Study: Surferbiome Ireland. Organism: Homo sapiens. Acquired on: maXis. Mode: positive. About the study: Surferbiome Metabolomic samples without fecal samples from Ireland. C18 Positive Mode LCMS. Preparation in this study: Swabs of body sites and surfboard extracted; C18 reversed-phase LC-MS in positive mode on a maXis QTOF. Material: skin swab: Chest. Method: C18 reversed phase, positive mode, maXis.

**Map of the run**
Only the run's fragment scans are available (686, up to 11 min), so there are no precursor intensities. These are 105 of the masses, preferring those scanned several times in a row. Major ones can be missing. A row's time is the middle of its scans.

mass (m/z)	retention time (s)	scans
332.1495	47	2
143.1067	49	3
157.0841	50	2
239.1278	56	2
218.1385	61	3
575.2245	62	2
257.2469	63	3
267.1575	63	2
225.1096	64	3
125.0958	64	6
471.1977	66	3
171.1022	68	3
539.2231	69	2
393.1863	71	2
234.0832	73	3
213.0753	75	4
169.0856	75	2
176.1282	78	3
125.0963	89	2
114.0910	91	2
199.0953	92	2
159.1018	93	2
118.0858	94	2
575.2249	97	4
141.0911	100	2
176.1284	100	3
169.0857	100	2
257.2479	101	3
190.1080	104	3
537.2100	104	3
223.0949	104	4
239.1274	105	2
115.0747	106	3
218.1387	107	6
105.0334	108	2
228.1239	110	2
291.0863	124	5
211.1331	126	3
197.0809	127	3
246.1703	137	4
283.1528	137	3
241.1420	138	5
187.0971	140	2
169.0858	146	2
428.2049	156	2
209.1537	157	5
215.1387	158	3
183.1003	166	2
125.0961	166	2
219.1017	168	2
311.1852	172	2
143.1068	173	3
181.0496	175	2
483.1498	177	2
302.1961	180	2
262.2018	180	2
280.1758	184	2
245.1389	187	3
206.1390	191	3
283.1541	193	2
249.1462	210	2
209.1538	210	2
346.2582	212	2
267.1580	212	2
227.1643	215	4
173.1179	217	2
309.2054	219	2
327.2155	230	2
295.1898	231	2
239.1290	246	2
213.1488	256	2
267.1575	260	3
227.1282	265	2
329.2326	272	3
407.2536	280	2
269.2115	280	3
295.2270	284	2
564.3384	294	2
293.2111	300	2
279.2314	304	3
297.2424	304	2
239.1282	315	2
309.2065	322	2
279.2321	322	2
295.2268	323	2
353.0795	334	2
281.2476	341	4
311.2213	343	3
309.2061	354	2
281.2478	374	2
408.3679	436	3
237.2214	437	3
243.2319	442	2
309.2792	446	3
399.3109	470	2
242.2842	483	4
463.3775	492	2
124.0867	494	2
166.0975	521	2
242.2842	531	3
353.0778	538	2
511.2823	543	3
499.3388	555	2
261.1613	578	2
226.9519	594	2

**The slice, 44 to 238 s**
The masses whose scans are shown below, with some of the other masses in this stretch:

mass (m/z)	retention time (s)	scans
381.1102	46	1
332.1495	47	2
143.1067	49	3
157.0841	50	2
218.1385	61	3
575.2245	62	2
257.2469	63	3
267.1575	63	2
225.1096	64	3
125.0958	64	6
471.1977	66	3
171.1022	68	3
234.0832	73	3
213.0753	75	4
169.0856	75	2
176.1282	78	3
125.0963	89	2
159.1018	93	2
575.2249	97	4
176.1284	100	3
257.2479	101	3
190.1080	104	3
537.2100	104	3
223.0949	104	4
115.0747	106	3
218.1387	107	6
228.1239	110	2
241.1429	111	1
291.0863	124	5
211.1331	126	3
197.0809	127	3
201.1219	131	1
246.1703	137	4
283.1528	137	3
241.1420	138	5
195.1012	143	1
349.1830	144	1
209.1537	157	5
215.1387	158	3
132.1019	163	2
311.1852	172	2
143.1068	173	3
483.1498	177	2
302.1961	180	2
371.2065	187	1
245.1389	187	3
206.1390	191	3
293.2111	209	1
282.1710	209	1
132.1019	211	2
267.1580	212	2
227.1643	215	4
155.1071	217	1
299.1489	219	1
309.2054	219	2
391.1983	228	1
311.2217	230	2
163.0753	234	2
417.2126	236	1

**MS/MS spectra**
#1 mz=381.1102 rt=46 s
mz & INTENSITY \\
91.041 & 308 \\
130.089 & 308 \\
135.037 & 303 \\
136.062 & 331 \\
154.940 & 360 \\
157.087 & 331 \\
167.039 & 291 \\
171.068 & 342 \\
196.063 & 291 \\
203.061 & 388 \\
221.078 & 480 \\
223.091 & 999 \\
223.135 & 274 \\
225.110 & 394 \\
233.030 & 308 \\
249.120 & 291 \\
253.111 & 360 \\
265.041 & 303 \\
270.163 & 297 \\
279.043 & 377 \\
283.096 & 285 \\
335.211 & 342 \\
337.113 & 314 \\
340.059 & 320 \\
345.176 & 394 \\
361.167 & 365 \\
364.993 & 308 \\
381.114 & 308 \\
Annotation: Best ion formula, uncertain: C20H22KO5+. This ion alone may not settle the call. Some main peaks are unassigned, so the spectrum may be mixed.

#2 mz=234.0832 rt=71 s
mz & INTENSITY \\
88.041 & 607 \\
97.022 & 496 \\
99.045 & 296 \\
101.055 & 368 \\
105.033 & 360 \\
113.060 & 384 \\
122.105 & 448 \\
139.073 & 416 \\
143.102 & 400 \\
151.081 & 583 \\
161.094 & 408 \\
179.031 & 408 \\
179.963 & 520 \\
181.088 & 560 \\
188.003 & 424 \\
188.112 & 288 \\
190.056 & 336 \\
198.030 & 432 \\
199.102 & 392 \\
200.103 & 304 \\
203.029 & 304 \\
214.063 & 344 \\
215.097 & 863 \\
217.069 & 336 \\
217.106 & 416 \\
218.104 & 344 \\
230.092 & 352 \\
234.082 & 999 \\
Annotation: Not annotated.

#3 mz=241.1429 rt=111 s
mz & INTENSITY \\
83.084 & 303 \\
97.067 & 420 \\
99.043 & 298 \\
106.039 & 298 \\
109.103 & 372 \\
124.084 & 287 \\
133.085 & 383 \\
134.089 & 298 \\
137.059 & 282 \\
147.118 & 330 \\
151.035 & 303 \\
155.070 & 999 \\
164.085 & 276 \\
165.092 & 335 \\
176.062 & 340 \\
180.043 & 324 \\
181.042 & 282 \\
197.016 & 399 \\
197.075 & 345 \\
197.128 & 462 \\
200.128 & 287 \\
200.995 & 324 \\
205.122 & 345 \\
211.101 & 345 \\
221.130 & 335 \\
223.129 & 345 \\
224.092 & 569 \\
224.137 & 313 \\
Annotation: Neutral losses: 2 H2O to 205.122. By mass alone: 165.092 C10H13O2+.

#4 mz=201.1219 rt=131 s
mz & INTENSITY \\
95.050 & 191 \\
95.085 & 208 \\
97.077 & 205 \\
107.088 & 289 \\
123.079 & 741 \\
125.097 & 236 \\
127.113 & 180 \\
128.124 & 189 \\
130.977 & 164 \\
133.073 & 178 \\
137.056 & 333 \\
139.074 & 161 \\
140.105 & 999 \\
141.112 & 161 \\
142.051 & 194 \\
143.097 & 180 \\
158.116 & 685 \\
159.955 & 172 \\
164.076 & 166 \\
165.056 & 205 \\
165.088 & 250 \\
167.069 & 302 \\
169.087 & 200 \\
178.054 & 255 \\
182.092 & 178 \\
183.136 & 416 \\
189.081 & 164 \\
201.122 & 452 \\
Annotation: Neutral losses: HNCO to 158.116. By mass alone: 97.077 C5H9N2+, 95.085 C7H11+.

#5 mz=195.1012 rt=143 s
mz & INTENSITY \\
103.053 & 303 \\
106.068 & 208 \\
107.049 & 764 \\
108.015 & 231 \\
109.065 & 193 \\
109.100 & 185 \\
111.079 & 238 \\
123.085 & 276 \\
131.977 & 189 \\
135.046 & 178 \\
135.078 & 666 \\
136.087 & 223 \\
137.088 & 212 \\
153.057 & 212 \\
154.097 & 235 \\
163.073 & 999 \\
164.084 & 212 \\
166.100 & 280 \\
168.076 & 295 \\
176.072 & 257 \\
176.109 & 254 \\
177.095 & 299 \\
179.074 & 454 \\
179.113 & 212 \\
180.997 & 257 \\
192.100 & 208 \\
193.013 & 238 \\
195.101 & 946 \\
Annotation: Best ion formula, uncertain: C11H15O3+. Some main peaks are unassigned, so the spectrum may be mixed.

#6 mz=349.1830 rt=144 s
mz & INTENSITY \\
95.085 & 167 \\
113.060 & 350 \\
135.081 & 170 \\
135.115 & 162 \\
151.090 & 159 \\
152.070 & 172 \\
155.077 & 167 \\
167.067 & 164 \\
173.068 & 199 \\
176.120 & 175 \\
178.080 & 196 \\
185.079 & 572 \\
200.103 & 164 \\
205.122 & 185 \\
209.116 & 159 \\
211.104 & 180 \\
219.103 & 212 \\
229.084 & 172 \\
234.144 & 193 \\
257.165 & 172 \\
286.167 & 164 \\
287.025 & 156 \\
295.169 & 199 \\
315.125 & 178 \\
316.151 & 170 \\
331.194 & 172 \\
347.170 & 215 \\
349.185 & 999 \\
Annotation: Best ion formula, uncertain: C14H30NaO8+. This ion alone may not settle the call.

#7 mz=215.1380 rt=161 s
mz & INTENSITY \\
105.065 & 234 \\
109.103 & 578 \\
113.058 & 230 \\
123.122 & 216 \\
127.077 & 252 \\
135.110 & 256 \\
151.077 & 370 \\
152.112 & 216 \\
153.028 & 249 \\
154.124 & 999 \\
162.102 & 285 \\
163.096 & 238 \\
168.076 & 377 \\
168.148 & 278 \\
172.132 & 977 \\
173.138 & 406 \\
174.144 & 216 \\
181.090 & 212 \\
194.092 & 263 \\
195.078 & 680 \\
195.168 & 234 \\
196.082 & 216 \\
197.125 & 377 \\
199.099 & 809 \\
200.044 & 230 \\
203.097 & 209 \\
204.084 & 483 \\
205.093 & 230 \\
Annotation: Best ion formula, uncertain: C10H19N2O3+. This scan alone may not settle the call. Some main peaks are unassigned, so the spectrum may be mixed.

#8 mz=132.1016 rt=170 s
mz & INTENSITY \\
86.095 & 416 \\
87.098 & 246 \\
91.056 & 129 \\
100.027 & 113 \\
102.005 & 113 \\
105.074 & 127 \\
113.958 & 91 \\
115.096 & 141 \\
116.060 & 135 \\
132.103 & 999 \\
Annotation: Best ion formula, uncertain: C6H14NO2+.

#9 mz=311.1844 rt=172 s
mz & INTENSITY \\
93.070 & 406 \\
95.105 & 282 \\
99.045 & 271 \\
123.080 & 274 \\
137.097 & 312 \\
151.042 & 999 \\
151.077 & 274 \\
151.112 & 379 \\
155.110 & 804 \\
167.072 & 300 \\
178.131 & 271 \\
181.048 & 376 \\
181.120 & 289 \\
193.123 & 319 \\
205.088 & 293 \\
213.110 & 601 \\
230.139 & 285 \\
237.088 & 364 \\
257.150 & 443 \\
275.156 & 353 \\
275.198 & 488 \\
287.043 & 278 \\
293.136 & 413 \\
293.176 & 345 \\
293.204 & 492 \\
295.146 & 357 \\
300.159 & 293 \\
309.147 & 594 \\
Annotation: By mass alone: 151.112 C10H15O+, 93.070 C7H9+.

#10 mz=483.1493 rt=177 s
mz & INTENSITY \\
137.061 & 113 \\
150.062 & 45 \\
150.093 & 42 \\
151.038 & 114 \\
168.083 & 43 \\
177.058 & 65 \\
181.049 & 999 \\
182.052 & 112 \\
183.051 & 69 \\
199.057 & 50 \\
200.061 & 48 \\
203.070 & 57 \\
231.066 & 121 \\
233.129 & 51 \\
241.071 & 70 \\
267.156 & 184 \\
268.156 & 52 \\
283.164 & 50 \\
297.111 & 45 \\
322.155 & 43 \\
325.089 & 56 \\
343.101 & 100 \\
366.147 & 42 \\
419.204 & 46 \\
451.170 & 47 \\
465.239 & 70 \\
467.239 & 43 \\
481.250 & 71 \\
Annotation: Best ion formula, uncertain: C22H27O12+. This ion alone may not settle the call.
Peaks:
- 137.061: C8H9O2+
- 151.038: C8H7O3+
- 181.049: C9H9O4+
- 203.070: C12H11O3+
- 231.066: C13H11O4+
- 241.071: C11H13O6+
- 297.111: C18H17O4+
- 343.101: C15H19O9+

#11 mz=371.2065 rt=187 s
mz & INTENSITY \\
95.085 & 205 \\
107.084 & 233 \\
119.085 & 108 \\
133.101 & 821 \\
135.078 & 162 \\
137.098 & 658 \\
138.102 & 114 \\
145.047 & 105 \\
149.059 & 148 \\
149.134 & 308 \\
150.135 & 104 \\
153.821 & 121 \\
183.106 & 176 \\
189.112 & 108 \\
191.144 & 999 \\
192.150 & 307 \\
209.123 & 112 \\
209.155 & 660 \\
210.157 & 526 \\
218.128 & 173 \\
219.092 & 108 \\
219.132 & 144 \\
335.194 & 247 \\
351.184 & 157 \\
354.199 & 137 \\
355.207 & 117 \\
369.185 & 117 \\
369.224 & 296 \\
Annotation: Ion formula C19H31O7+; adduct and structure open. Some main peaks are unassigned, so the spectrum may be mixed.

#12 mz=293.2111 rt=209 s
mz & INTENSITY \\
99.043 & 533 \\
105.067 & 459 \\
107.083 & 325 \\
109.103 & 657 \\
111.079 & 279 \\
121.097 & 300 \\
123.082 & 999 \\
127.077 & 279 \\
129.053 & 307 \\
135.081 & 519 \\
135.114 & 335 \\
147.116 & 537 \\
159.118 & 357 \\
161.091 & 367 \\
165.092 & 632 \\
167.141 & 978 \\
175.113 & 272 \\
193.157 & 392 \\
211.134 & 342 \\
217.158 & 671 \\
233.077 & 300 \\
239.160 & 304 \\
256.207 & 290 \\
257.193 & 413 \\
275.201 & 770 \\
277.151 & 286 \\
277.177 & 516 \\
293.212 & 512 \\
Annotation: Best ion formula, uncertain: C18H29O3+.

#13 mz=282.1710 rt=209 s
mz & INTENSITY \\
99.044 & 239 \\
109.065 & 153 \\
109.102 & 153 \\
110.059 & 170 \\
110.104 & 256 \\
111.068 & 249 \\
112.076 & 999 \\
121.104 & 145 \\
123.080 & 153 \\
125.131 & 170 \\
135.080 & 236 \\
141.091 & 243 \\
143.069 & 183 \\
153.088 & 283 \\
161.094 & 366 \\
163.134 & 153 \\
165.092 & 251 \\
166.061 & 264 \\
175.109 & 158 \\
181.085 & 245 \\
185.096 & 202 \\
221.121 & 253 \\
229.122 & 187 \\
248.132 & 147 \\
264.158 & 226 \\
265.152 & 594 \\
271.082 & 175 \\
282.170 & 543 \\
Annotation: C15H24NO4+; most likely C15H23NO4 as [M+H]+. No structure assigned.

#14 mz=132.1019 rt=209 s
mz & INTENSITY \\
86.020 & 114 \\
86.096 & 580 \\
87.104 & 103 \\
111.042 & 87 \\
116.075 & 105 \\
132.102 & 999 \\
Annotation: C6H14NO2+; most likely C6H13NO2 as [M+H]+. No structure assigned.
Ranked candidates for C6H13NO2 [M+H]+:
- Leucine, CC(C)CC(N)C(=O)O (0.09)
- Isoleucine, CCC(C)C(N)C(=O)O (0.03)
- other (0.88)
Peaks:
- 86.096: C5H12N+ (CH2O2 lost)
- 132.102: C6H14NO2+ precursor

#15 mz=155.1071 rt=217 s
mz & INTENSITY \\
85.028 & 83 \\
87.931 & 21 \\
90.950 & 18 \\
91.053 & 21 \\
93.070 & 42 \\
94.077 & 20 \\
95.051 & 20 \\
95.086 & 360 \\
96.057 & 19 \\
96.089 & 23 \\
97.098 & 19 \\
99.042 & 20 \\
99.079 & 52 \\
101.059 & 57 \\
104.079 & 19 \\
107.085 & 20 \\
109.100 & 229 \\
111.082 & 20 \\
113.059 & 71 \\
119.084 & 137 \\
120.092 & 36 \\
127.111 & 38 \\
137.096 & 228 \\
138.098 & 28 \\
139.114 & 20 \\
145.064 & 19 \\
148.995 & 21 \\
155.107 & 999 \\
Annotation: C9H15O2+; most likely C9H14O2 as [M+H]+. No structure assigned.
Ranked candidates for C9H14O2 [M+H]+:
- 5-pent-1-enyloxolan-2-one, CCCC=CC1CCC(=O)O1 (0.14)
- 5-(3-methylbut-1-enyl)oxolan-2-one, CC(C)C=CC1CCC(=O)O1 (0.04)
- other (0.82)
Peaks:
- 85.028: C4H5O2+ (C5H10 lost)
- 93.070: C7H9+ (C2H6O2 lost)
- 95.086: C7H11+ (C2H4O2 lost)
- 101.059: C5H9O2+ (C4H6 lost)
- 107.085: C8H11+ (CH4O2 lost)
- 113.059: C6H9O2+ (C3H6 lost)
- 127.111: C8H15O+ (CO lost)
- 137.096: C9H13O+ (H2O lost)
- 155.107: C9H15O2+ precursor

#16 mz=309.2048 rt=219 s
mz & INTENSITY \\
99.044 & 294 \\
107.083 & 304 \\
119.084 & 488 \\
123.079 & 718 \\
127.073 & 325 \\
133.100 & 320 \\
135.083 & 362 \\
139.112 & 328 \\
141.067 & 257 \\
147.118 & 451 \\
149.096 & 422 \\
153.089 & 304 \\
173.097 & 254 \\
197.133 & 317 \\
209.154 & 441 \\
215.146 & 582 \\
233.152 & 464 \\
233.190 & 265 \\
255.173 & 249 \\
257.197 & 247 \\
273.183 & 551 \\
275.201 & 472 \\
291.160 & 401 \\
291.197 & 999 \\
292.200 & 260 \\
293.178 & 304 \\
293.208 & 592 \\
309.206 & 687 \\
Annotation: Best ion formula, uncertain: C18H29O4+. This scan alone may not settle the call. Some main peaks are unassigned, so the spectrum may be mixed.

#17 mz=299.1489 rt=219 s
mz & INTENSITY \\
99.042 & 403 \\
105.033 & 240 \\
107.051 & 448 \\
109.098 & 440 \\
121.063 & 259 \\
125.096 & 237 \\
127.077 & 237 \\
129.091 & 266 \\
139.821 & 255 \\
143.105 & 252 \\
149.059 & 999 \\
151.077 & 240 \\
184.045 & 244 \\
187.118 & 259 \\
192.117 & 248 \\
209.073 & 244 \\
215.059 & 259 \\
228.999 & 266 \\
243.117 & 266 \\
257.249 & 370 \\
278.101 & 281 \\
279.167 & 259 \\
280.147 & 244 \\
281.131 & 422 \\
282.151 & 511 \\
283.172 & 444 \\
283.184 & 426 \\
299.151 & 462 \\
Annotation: By mass alone: 125.096 C8H13O+.

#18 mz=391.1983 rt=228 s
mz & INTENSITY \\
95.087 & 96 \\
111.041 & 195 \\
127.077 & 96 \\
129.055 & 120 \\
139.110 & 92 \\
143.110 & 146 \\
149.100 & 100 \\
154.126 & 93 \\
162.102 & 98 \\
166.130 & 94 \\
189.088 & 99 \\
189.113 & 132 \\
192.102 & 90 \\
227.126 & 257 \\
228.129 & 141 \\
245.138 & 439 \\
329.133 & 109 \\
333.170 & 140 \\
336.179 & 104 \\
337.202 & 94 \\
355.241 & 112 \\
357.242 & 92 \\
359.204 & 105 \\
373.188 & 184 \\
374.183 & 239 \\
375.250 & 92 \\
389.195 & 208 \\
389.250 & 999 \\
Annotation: Neutral losses: H2O to 373.188, C6H10O4 to 245.138. By mass alone: 129.055 C6H9O3+.

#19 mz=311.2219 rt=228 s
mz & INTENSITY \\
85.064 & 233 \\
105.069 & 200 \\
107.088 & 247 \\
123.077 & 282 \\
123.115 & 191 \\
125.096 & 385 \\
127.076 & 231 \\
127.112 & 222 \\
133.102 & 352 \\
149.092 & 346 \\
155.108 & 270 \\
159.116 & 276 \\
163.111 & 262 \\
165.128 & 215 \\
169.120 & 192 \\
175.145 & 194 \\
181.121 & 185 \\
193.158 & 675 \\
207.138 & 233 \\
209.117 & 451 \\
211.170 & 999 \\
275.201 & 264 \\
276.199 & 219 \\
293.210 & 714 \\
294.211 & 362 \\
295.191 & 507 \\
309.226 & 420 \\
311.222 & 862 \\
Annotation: Ion formula C18H31O4+; adduct and structure open.
Peaks:
- 85.064: C5H9O+
- 125.096: C8H13O+
- 127.076: C7H11O2+
- 127.112: C8H15O+
- 133.102: C10H13+
- 165.128: C11H17O+
- 193.158: C13H21O+
- 207.138: C13H19O2+
- 209.117: C12H17O3+
- 211.170: C13H23O2+
- 275.201: C18H27O2+ (2 H2O lost)
- 293.210: C18H29O3+ (H2O lost)
- 295.191: C17H27O4+ (CH4 lost)
- 311.222: C18H31O4+ precursor

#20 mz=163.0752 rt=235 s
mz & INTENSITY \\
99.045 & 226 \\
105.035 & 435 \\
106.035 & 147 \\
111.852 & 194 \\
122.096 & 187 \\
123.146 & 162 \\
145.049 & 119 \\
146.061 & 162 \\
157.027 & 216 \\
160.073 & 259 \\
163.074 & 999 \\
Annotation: C10H11O2+; most likely C10H10O2 as [M+H]+. No structure assigned.

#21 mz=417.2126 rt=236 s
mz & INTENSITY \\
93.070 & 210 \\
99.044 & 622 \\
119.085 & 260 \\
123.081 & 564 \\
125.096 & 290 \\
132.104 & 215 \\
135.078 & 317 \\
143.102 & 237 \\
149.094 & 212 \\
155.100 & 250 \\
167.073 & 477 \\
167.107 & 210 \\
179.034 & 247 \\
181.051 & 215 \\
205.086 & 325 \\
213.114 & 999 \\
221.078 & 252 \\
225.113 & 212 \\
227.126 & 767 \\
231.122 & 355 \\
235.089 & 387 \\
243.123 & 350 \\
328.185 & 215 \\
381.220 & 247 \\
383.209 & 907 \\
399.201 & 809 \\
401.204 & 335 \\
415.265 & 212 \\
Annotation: Neutral losses: H2O to 399.201. By mass alone: 123.081 C8H11O+, 93.070 C7H9+. Ranked ion formulas (unconfirmed): C21H29N4O5+ 0.14.

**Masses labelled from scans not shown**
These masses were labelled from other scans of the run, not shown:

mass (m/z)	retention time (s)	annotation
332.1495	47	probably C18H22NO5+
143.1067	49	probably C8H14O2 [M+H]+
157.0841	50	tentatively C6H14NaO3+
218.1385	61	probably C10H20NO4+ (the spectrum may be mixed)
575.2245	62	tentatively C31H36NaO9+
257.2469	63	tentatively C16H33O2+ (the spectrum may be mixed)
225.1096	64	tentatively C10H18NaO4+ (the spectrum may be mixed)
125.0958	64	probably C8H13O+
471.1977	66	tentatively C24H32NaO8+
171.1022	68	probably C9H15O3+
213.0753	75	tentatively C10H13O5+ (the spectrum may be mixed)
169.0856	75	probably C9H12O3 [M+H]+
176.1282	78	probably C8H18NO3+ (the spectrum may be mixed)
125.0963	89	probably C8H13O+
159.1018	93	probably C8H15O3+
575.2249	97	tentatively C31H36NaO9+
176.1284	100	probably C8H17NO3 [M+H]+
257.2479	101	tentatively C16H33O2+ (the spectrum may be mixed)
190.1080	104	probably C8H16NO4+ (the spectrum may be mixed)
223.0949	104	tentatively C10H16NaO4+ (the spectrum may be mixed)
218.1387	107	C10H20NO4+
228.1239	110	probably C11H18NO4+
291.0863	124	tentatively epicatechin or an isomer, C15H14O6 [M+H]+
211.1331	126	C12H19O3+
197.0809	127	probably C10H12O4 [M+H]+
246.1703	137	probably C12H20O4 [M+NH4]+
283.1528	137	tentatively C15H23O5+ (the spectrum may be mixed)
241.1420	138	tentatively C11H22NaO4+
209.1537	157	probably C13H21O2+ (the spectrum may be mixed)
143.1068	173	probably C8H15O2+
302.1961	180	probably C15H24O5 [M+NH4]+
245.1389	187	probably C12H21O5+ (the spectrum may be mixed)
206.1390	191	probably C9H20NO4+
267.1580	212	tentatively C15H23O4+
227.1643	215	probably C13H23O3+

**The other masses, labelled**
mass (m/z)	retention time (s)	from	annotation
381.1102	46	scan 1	tentatively C20H22KO5+ (the spectrum may be mixed)
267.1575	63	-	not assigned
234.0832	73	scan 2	not assigned
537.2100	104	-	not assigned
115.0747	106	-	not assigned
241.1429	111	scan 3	not assigned
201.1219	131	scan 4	not assigned
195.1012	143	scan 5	tentatively C11H15O3+ (the spectrum may be mixed)
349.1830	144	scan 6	tentatively C14H30NaO8+
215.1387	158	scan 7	tentatively C10H19N2O3+ (the spectrum may be mixed)
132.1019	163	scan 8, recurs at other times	tentatively C6H14NO2+ (perhaps background, or a peak's tail)
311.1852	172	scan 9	not assigned
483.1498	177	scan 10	tentatively C22H27O12+
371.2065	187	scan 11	probably C19H31O7+ (the spectrum may be mixed)
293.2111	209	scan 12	tentatively C18H29O3+
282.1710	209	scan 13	probably C15H23NO4 [M+H]+
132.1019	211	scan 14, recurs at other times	probably C6H13NO2 [M+H]+ (perhaps background, or a peak's tail)
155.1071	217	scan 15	probably C9H14O2 [M+H]+
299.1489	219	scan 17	not assigned
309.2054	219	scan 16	tentatively C18H29O4+ (the spectrum may be mixed)
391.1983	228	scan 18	not assigned
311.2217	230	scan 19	C18H31O4+
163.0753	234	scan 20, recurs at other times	probably C10H10O2 [M+H]+ (perhaps background, or a peak's tail)
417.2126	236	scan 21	not assigned